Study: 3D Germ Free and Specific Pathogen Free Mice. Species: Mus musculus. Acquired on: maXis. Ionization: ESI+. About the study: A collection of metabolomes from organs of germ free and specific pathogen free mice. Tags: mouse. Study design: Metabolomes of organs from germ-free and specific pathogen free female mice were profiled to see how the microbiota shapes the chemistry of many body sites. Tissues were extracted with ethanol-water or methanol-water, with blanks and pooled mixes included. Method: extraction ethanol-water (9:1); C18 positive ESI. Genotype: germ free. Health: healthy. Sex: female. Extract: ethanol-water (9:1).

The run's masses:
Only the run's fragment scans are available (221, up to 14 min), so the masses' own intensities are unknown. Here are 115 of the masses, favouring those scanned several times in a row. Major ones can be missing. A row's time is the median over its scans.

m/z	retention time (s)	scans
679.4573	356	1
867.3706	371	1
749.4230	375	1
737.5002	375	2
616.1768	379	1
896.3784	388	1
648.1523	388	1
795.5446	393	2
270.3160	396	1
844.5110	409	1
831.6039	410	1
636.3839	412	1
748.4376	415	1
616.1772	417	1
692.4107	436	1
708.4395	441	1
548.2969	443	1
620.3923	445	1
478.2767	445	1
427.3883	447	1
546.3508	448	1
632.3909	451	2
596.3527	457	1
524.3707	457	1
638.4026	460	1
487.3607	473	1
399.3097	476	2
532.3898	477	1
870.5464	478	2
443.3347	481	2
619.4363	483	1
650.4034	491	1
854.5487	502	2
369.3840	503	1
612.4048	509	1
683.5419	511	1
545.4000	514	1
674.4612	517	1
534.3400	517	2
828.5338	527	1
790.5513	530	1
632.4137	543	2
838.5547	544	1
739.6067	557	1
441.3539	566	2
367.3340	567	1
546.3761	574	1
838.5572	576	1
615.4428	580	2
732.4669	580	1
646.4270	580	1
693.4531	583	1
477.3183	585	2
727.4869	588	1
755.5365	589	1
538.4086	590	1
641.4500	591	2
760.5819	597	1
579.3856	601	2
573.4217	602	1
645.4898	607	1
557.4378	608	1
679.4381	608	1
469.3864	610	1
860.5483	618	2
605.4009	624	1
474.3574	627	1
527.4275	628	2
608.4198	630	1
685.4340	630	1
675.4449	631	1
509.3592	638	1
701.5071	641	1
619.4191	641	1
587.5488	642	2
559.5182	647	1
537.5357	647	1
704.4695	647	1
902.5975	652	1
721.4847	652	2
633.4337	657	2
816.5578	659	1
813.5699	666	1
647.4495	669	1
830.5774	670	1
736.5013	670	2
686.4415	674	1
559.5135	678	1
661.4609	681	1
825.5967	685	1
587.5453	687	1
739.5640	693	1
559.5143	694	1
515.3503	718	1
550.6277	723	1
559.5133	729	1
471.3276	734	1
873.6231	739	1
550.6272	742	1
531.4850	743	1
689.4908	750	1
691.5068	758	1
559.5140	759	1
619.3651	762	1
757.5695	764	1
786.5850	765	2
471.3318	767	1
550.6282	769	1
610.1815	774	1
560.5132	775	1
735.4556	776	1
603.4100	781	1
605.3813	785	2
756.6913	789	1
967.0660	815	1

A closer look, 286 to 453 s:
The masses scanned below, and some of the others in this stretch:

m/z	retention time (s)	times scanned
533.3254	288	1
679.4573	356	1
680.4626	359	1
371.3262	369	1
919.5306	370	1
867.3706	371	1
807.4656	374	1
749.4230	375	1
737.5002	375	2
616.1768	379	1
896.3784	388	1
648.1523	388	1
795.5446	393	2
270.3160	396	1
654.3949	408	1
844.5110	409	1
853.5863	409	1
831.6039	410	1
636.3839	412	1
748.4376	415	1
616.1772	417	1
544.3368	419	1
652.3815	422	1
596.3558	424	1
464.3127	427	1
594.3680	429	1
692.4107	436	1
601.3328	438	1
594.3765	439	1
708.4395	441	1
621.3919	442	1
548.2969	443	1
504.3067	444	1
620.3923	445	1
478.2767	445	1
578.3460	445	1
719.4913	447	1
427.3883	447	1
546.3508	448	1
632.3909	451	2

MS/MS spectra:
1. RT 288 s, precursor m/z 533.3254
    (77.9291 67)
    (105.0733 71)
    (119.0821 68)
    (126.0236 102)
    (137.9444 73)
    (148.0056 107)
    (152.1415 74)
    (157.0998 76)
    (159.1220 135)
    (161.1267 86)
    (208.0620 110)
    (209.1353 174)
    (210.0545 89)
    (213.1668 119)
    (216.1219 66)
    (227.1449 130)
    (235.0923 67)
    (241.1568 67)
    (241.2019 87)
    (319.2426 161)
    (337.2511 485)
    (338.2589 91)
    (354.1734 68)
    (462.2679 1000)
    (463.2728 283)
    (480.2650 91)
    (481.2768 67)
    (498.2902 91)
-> [M+NH4]+ of C26H45NO7S; probably Taurocholic acid, CC(CCC(=O)NCCS(=O)(=O)O)C1CCC2C3C(O)CC4CC(O)CCC4(C)C3CC(O)C12C or a near isomer. Confidence 0.74. Class: Steroids and steroid derivatives.
Peak formulas, by exact mass:
498.2902 C26H44NO6S+ (H2O + NH3 lost)
462.2679 C26H40NO4S+
235.0923 C8H15N2O6+
216.1219 C10H18NO4+
213.1668 C13H25S+
210.0545 C13H8NO2+
209.1353 C13H21S+
208.0620 C13H8N2O+•
148.0056 C4H6NO3S+
119.0821 C4H11N2O2+
105.0733 C5H13S+

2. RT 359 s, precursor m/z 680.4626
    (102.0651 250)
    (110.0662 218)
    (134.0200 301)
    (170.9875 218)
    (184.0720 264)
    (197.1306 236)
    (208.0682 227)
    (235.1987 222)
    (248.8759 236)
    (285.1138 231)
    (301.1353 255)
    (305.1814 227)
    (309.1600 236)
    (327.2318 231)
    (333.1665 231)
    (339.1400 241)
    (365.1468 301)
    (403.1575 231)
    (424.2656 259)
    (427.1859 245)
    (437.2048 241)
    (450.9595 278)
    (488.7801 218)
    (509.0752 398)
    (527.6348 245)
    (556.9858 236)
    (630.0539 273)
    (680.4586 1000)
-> [M+H]+ of PC O-30:6, C38H66NO7P (rule-based lipid annotation).
Peak formulas, by exact mass:
680.4586 C38H67NO7P+ precursor
427.1859 C21H32O7P+
327.2318 C22H31O2+
309.1600 C17H26O3P+
285.1138 C17H17O4+
197.1306 C8H22O3P+

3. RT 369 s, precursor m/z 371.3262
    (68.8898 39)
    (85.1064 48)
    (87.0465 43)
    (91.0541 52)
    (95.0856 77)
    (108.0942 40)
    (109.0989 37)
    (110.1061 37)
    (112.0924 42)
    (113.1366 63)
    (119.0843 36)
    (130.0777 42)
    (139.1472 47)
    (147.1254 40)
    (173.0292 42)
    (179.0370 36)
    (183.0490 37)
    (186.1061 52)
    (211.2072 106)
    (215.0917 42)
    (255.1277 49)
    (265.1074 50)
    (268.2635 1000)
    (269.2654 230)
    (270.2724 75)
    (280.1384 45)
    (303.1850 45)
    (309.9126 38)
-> Ion formula C21H43N2O3+; adduct and structure open. Confidence 0.94.
Peak formulas, by exact mass:
268.2635 C17H34NO+ (C4H9NO2 lost)
139.1472 C10H19+
95.0856 C7H11+
91.0541 C7H7+

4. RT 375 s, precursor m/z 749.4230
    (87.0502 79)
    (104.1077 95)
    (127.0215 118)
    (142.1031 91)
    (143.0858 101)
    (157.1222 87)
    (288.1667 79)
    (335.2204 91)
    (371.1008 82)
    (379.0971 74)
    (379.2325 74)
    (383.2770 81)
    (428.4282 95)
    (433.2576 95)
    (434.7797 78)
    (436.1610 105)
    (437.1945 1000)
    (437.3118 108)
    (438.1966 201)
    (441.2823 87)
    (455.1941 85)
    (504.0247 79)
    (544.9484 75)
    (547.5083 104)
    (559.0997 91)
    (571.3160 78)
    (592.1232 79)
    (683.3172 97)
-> Fragments with one fitting formula: 143.0858 C11H11+, 104.1077 C5H14NO+.

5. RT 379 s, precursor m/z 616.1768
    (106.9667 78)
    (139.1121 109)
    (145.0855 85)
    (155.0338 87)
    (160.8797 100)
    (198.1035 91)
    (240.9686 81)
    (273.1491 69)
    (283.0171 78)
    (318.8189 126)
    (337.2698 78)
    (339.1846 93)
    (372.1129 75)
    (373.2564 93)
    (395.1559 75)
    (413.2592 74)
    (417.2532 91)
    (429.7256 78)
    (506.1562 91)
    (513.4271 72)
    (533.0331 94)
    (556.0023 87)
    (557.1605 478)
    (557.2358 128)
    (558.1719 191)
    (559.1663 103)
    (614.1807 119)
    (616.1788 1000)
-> Fragments with one fitting formula: 139.1121 C9H15O+.

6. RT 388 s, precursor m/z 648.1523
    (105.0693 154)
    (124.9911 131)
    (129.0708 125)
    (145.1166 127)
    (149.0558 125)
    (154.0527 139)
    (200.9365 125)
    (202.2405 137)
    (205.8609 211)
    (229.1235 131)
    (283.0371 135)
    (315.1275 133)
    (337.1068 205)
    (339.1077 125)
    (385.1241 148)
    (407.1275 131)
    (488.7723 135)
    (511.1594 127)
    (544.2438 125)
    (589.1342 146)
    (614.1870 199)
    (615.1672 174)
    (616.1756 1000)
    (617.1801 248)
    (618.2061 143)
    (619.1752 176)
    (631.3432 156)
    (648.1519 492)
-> Fragments with one fitting formula: 129.0708 C10H9+, 105.0693 C8H9+.

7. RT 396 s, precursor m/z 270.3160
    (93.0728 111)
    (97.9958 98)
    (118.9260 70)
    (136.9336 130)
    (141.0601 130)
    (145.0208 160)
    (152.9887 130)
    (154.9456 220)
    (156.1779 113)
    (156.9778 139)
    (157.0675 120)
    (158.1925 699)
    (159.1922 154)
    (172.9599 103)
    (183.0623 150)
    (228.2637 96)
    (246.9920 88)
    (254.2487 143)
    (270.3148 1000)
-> Tentative composition C18H40N+. This scan alone may not settle the call. Much of the strong signal is not assigned to this ion.

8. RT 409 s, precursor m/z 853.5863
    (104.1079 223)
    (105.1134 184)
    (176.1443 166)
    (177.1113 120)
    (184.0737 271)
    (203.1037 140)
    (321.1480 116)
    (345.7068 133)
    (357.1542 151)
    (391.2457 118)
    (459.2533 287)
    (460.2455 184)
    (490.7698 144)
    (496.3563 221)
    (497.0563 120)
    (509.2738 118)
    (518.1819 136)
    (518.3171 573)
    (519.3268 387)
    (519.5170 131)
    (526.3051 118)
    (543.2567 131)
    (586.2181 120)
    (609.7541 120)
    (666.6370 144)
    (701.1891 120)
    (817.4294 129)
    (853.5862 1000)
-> Fragments with one fitting formula: 105.1134 C3H13N4+, 104.1079 C5H14NO+.

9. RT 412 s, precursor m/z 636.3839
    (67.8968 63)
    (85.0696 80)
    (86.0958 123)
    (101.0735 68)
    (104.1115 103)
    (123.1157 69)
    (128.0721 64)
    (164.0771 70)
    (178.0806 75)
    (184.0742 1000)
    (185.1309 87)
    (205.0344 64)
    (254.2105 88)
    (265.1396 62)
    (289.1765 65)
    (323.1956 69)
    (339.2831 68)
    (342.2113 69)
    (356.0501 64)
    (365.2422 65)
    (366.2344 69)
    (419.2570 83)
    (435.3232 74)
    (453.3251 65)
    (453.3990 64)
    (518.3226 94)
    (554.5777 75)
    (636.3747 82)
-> Tentative composition C31H59NO10P+.
Peak formulas, by exact mass:
518.3226 C26H49NO7P+ (C5H10O3 lost)
419.2570 C21H40O6P+
254.2105 C15H28NO2+
205.0344 C7H9O7+
184.0742 C5H15NO4P+
86.0958 C5H12N+

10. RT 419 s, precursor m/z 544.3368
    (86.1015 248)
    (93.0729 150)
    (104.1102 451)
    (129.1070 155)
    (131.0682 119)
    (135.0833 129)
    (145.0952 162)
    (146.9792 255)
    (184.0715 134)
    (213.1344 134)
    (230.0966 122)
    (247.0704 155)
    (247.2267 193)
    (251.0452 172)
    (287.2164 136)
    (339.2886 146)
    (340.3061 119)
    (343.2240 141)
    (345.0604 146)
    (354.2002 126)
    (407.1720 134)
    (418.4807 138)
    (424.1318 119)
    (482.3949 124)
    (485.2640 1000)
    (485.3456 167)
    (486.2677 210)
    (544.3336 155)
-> Ion formula C26H52NNaO7P+; adduct and structure open.

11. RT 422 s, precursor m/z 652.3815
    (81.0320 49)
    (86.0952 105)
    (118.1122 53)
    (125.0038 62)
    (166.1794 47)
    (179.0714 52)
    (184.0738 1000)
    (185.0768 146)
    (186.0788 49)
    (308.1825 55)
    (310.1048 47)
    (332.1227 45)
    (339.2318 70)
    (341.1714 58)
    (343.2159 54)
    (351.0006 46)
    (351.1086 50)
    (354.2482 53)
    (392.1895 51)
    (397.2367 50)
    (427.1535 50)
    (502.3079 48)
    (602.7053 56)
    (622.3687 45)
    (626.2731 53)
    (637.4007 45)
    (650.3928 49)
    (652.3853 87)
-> Tentative composition C31H59NO11P+.
Peak formulas, by exact mass:
652.3853 C31H59NO11P+ precursor
622.3687 C30H57NO10P+ (CH2O lost)
502.3079 C29H45NO4P+
397.2367 C18H38O7P+
354.2482 C16H36NO7+
351.1086 C17H19O8+
341.1714 C14H30O7P+
339.2318 C23H31O2+
310.1048 C11H21NO7P+
184.0738 C5H15NO4P+

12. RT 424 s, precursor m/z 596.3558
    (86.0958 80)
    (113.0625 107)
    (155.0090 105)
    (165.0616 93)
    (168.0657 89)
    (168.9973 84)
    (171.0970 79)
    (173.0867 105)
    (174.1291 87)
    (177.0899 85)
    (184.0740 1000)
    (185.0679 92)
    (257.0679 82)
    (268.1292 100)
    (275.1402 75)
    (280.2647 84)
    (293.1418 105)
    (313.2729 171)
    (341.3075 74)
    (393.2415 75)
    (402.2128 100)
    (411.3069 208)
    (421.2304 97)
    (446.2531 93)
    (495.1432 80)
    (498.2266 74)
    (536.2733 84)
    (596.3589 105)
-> Tentative composition C28H55NO10P+. Confidence 0.54. Class: Glycerophospholipids.
Peak formulas, by exact mass:
596.3589 C28H55NO10P+ precursor
393.2415 C19H38O6P+
313.2729 C19H37O3+
293.1418 C19H19NO2+•
280.2647 C18H34NO+
275.1402 C13H24O4P+
268.1292 C10H23NO5P+
184.0740 C5H15NO4P+
177.0899 C11H13O2+
168.0657 C8H10NO3+
86.0958 C5H12N+

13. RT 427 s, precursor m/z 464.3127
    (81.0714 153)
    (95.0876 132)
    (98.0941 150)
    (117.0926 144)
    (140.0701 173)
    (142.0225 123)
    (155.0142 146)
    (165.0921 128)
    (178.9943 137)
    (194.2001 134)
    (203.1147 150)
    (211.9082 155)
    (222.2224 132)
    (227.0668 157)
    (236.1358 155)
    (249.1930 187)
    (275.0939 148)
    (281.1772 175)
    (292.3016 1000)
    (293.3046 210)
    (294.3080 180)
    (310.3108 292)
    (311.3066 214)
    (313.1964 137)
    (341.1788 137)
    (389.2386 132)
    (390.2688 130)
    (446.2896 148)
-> Ion formula C23H47NO6P+; adduct and structure open. This scan alone may not settle the call.

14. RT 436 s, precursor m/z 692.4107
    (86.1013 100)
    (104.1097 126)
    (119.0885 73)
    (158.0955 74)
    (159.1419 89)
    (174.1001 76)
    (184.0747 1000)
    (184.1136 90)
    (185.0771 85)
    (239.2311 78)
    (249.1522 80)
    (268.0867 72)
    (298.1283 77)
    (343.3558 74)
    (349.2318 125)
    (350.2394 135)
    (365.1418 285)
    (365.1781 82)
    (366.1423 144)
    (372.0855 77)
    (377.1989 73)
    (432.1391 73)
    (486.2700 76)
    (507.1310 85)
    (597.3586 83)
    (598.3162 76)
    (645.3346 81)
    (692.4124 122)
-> Probably PC 26:3;O3, C34H62NO11P, as [M+H]+. This scan alone may not settle the call. Confidence 0.74.
Peak formulas, by exact mass:
692.4124 C34H63NO11P+ precursor
597.3586 C32H54O8P+
343.3558 C22H47O2+
298.1283 C14H20NO6+
184.0747 C12H10NO+
158.0955 C11H12N+

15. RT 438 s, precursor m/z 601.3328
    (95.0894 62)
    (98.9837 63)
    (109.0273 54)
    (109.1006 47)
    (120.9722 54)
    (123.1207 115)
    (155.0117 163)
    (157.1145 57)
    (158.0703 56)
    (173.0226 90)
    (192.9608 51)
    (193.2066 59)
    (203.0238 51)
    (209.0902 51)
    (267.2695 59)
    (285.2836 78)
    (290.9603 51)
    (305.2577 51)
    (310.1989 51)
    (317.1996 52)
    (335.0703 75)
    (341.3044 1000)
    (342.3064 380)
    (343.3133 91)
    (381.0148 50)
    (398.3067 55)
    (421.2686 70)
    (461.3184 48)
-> Probably LPI 18:0, C27H53O12P, as [M+H]+. Confidence 0.74.
Peak formulas, by exact mass:
341.3044 C21H41O3+
267.2695 C18H35O+
109.1006 C8H13+
98.9837 H4O4P+

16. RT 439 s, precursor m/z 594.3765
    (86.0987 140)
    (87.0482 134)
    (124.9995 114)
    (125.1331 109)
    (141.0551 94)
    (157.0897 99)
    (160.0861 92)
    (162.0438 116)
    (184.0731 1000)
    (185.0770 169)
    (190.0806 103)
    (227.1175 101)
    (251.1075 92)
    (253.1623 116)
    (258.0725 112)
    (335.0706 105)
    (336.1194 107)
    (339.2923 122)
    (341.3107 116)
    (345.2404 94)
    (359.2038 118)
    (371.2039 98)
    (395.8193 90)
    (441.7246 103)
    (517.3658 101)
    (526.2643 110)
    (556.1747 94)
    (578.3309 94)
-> Tentative composition C29H57NO9P+. This scan alone may not settle the call. Confidence 0.87.
Peak formulas, by exact mass:
517.3658 C28H54O6P+ (CH3NO3 lost)
336.1194 C13H23NO7P+
258.0725 C7H17NO7P+
251.1075 C17H15O2+
184.0731 C5H15NO4P+
141.0551 C7H9O3+
125.1331 C9H17+
124.9995 C2H6O4P+

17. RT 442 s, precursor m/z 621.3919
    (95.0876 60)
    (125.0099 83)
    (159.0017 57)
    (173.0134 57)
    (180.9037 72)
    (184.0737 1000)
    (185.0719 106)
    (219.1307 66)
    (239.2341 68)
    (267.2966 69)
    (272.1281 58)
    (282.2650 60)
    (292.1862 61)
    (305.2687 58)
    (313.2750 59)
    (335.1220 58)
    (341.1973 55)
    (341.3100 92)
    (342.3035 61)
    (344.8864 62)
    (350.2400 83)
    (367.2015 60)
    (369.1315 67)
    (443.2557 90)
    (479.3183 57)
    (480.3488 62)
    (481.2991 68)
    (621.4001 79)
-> No confident match or formula.

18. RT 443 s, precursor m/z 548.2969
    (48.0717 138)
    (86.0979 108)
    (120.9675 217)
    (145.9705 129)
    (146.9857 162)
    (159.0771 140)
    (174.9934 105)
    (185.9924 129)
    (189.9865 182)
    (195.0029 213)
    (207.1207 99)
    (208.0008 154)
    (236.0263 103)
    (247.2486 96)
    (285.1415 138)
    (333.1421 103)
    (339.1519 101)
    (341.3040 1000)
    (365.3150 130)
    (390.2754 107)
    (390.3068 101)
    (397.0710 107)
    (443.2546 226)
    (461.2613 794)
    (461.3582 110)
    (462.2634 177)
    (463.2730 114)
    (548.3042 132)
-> Tentatively the lipid LPS 18:0 (C24H48NO9P, [M+Na]+). Confidence 0.54.
Peak formulas, by exact mass:
341.3040 C21H41O3+
195.0029 C3H9NaO6P+
189.9865 C3H6NNaO5P+
185.9924 C4H6NNaO4P+
145.9705 CHNNaO6+

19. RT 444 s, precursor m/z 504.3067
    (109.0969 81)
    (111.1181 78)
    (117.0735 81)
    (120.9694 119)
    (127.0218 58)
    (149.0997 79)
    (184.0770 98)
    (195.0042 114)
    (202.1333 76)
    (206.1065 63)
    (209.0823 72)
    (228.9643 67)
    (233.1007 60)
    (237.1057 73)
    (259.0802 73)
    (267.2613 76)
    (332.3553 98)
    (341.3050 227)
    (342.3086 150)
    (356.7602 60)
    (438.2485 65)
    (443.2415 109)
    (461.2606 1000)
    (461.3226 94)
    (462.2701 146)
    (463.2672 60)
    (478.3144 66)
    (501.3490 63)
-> Tentative composition C23H48NNaO7P+.

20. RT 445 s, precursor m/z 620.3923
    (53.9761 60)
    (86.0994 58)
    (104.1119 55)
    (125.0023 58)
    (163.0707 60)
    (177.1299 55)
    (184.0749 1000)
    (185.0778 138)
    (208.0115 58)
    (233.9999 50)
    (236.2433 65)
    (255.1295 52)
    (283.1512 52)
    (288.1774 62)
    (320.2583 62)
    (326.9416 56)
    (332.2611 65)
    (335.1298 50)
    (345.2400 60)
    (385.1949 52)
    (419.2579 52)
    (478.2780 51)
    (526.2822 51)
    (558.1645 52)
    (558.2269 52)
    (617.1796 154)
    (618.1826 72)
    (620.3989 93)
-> Tentative composition C31H59NO9P+.
Peak formulas, by exact mass:
620.3989 C31H59NO9P+ precursor
419.2579 C21H40O6P+
320.2583 C20H34NO2+
233.9999 C3H9NO9P+
184.0749 C12H10NO+

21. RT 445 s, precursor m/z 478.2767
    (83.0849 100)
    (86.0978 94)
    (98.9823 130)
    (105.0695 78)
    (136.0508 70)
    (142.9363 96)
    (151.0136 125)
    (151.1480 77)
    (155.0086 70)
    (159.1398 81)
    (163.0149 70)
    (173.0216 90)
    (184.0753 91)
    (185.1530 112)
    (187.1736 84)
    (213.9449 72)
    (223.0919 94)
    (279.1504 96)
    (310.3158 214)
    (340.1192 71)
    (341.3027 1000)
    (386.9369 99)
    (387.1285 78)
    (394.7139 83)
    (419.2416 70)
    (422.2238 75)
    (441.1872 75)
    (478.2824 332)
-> Fragments with one fitting formula: 151.1480 C11H19+, 105.0695 C8H9+, 83.0849 C6H11+.

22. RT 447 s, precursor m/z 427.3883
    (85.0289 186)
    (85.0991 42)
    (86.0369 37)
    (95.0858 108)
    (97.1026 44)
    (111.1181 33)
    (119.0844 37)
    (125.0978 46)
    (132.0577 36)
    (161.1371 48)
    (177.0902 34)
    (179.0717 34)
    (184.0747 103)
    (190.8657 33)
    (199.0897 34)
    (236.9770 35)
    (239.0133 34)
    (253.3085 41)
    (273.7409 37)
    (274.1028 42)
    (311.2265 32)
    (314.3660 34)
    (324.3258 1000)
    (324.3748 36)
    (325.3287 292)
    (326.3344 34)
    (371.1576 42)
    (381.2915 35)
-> Likely formula C25H50N2O3 ([M+H]+, ion C25H51N2O3+). Confidence 0.94. Class: Carboxylic acids and derivatives.
Peak formulas, by exact mass:
324.3258 C21H42NO+ (C4H9NO2 lost)
95.0858 C7H11+
85.0289 C4H5O2+
Chance of each structure for C25H50N2O3 [M+H]+:
38% carboxymethyl-dimethyl-[3-(octadecanoylamino)propyl]azanium, CCCCCCCCCCCCCCCCCC(=O)NCCC[N+](C)(C)CC(=O)[O-]
5% CC(C)CCCCCCCCCCCCCCC(=O)NCCC[N+](C)(C)CC(=O)[O-]
57% not listed

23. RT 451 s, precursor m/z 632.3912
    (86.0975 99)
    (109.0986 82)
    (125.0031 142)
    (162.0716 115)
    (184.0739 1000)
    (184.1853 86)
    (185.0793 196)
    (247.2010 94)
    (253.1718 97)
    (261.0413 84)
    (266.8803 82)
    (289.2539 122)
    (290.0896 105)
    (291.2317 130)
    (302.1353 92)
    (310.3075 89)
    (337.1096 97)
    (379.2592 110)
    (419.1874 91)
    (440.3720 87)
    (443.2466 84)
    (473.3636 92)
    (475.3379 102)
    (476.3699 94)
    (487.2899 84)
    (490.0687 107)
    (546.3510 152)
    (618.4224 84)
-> Ion formula C32H59NO9P+; adduct and structure open. Confidence 0.90. Class: Glycerophospholipids.
Peak formulas, by exact mass:
473.3636 C30H49O4+
440.3720 C26H50NO4+ (C6H9O5P lost)
379.2592 C19H40O5P+
302.1353 C10H25NO7P+
291.2317 C19H31O2+
290.0896 C12H19O6P+•
289.2539 C20H33O+
184.0739 C5H15NO4P+

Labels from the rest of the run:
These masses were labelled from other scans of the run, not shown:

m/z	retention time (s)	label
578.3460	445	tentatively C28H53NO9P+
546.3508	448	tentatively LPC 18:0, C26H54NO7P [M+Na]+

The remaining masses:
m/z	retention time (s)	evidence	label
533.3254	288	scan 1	likely Taurocholic acid or an isomer, C26H45NO7S [M+NH4]+
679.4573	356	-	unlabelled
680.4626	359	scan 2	PC O-30:6, C38H66NO7P [M+H]+
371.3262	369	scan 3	C21H43N2O3+
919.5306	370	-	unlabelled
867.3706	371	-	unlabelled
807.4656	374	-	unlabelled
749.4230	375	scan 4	unlabelled
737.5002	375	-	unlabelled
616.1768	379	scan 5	unlabelled
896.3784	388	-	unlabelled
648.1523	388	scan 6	unlabelled
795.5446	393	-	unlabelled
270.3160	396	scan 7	tentatively C18H40N+ (the spectrum may be mixed)
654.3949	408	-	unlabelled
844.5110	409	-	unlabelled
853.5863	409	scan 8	unlabelled
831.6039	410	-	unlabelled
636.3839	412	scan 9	tentatively C31H59NO10P+
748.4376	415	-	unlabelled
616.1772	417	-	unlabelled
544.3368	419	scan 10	probably C26H52NNaO7P+
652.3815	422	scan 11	tentatively C31H59NO11P+
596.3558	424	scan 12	tentatively C28H55NO10P+
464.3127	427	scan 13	probably C23H47NO6P+
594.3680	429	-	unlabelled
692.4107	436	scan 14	likely PC 26:3;O3, C34H62NO11P [M+H]+
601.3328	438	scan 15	likely LPI 18:0, C27H53O12P [M+H]+
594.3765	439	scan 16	tentatively C29H57NO9P+
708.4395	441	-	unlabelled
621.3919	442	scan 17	unlabelled
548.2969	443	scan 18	tentatively LPS 18:0, C24H48NO9P [M+Na]+
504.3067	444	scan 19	tentatively C23H48NNaO7P+
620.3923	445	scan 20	tentatively C31H59NO9P+
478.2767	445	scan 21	unlabelled
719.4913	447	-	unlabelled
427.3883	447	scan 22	probably C25H50N2O3 [M+H]+
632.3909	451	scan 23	C32H59NO9P+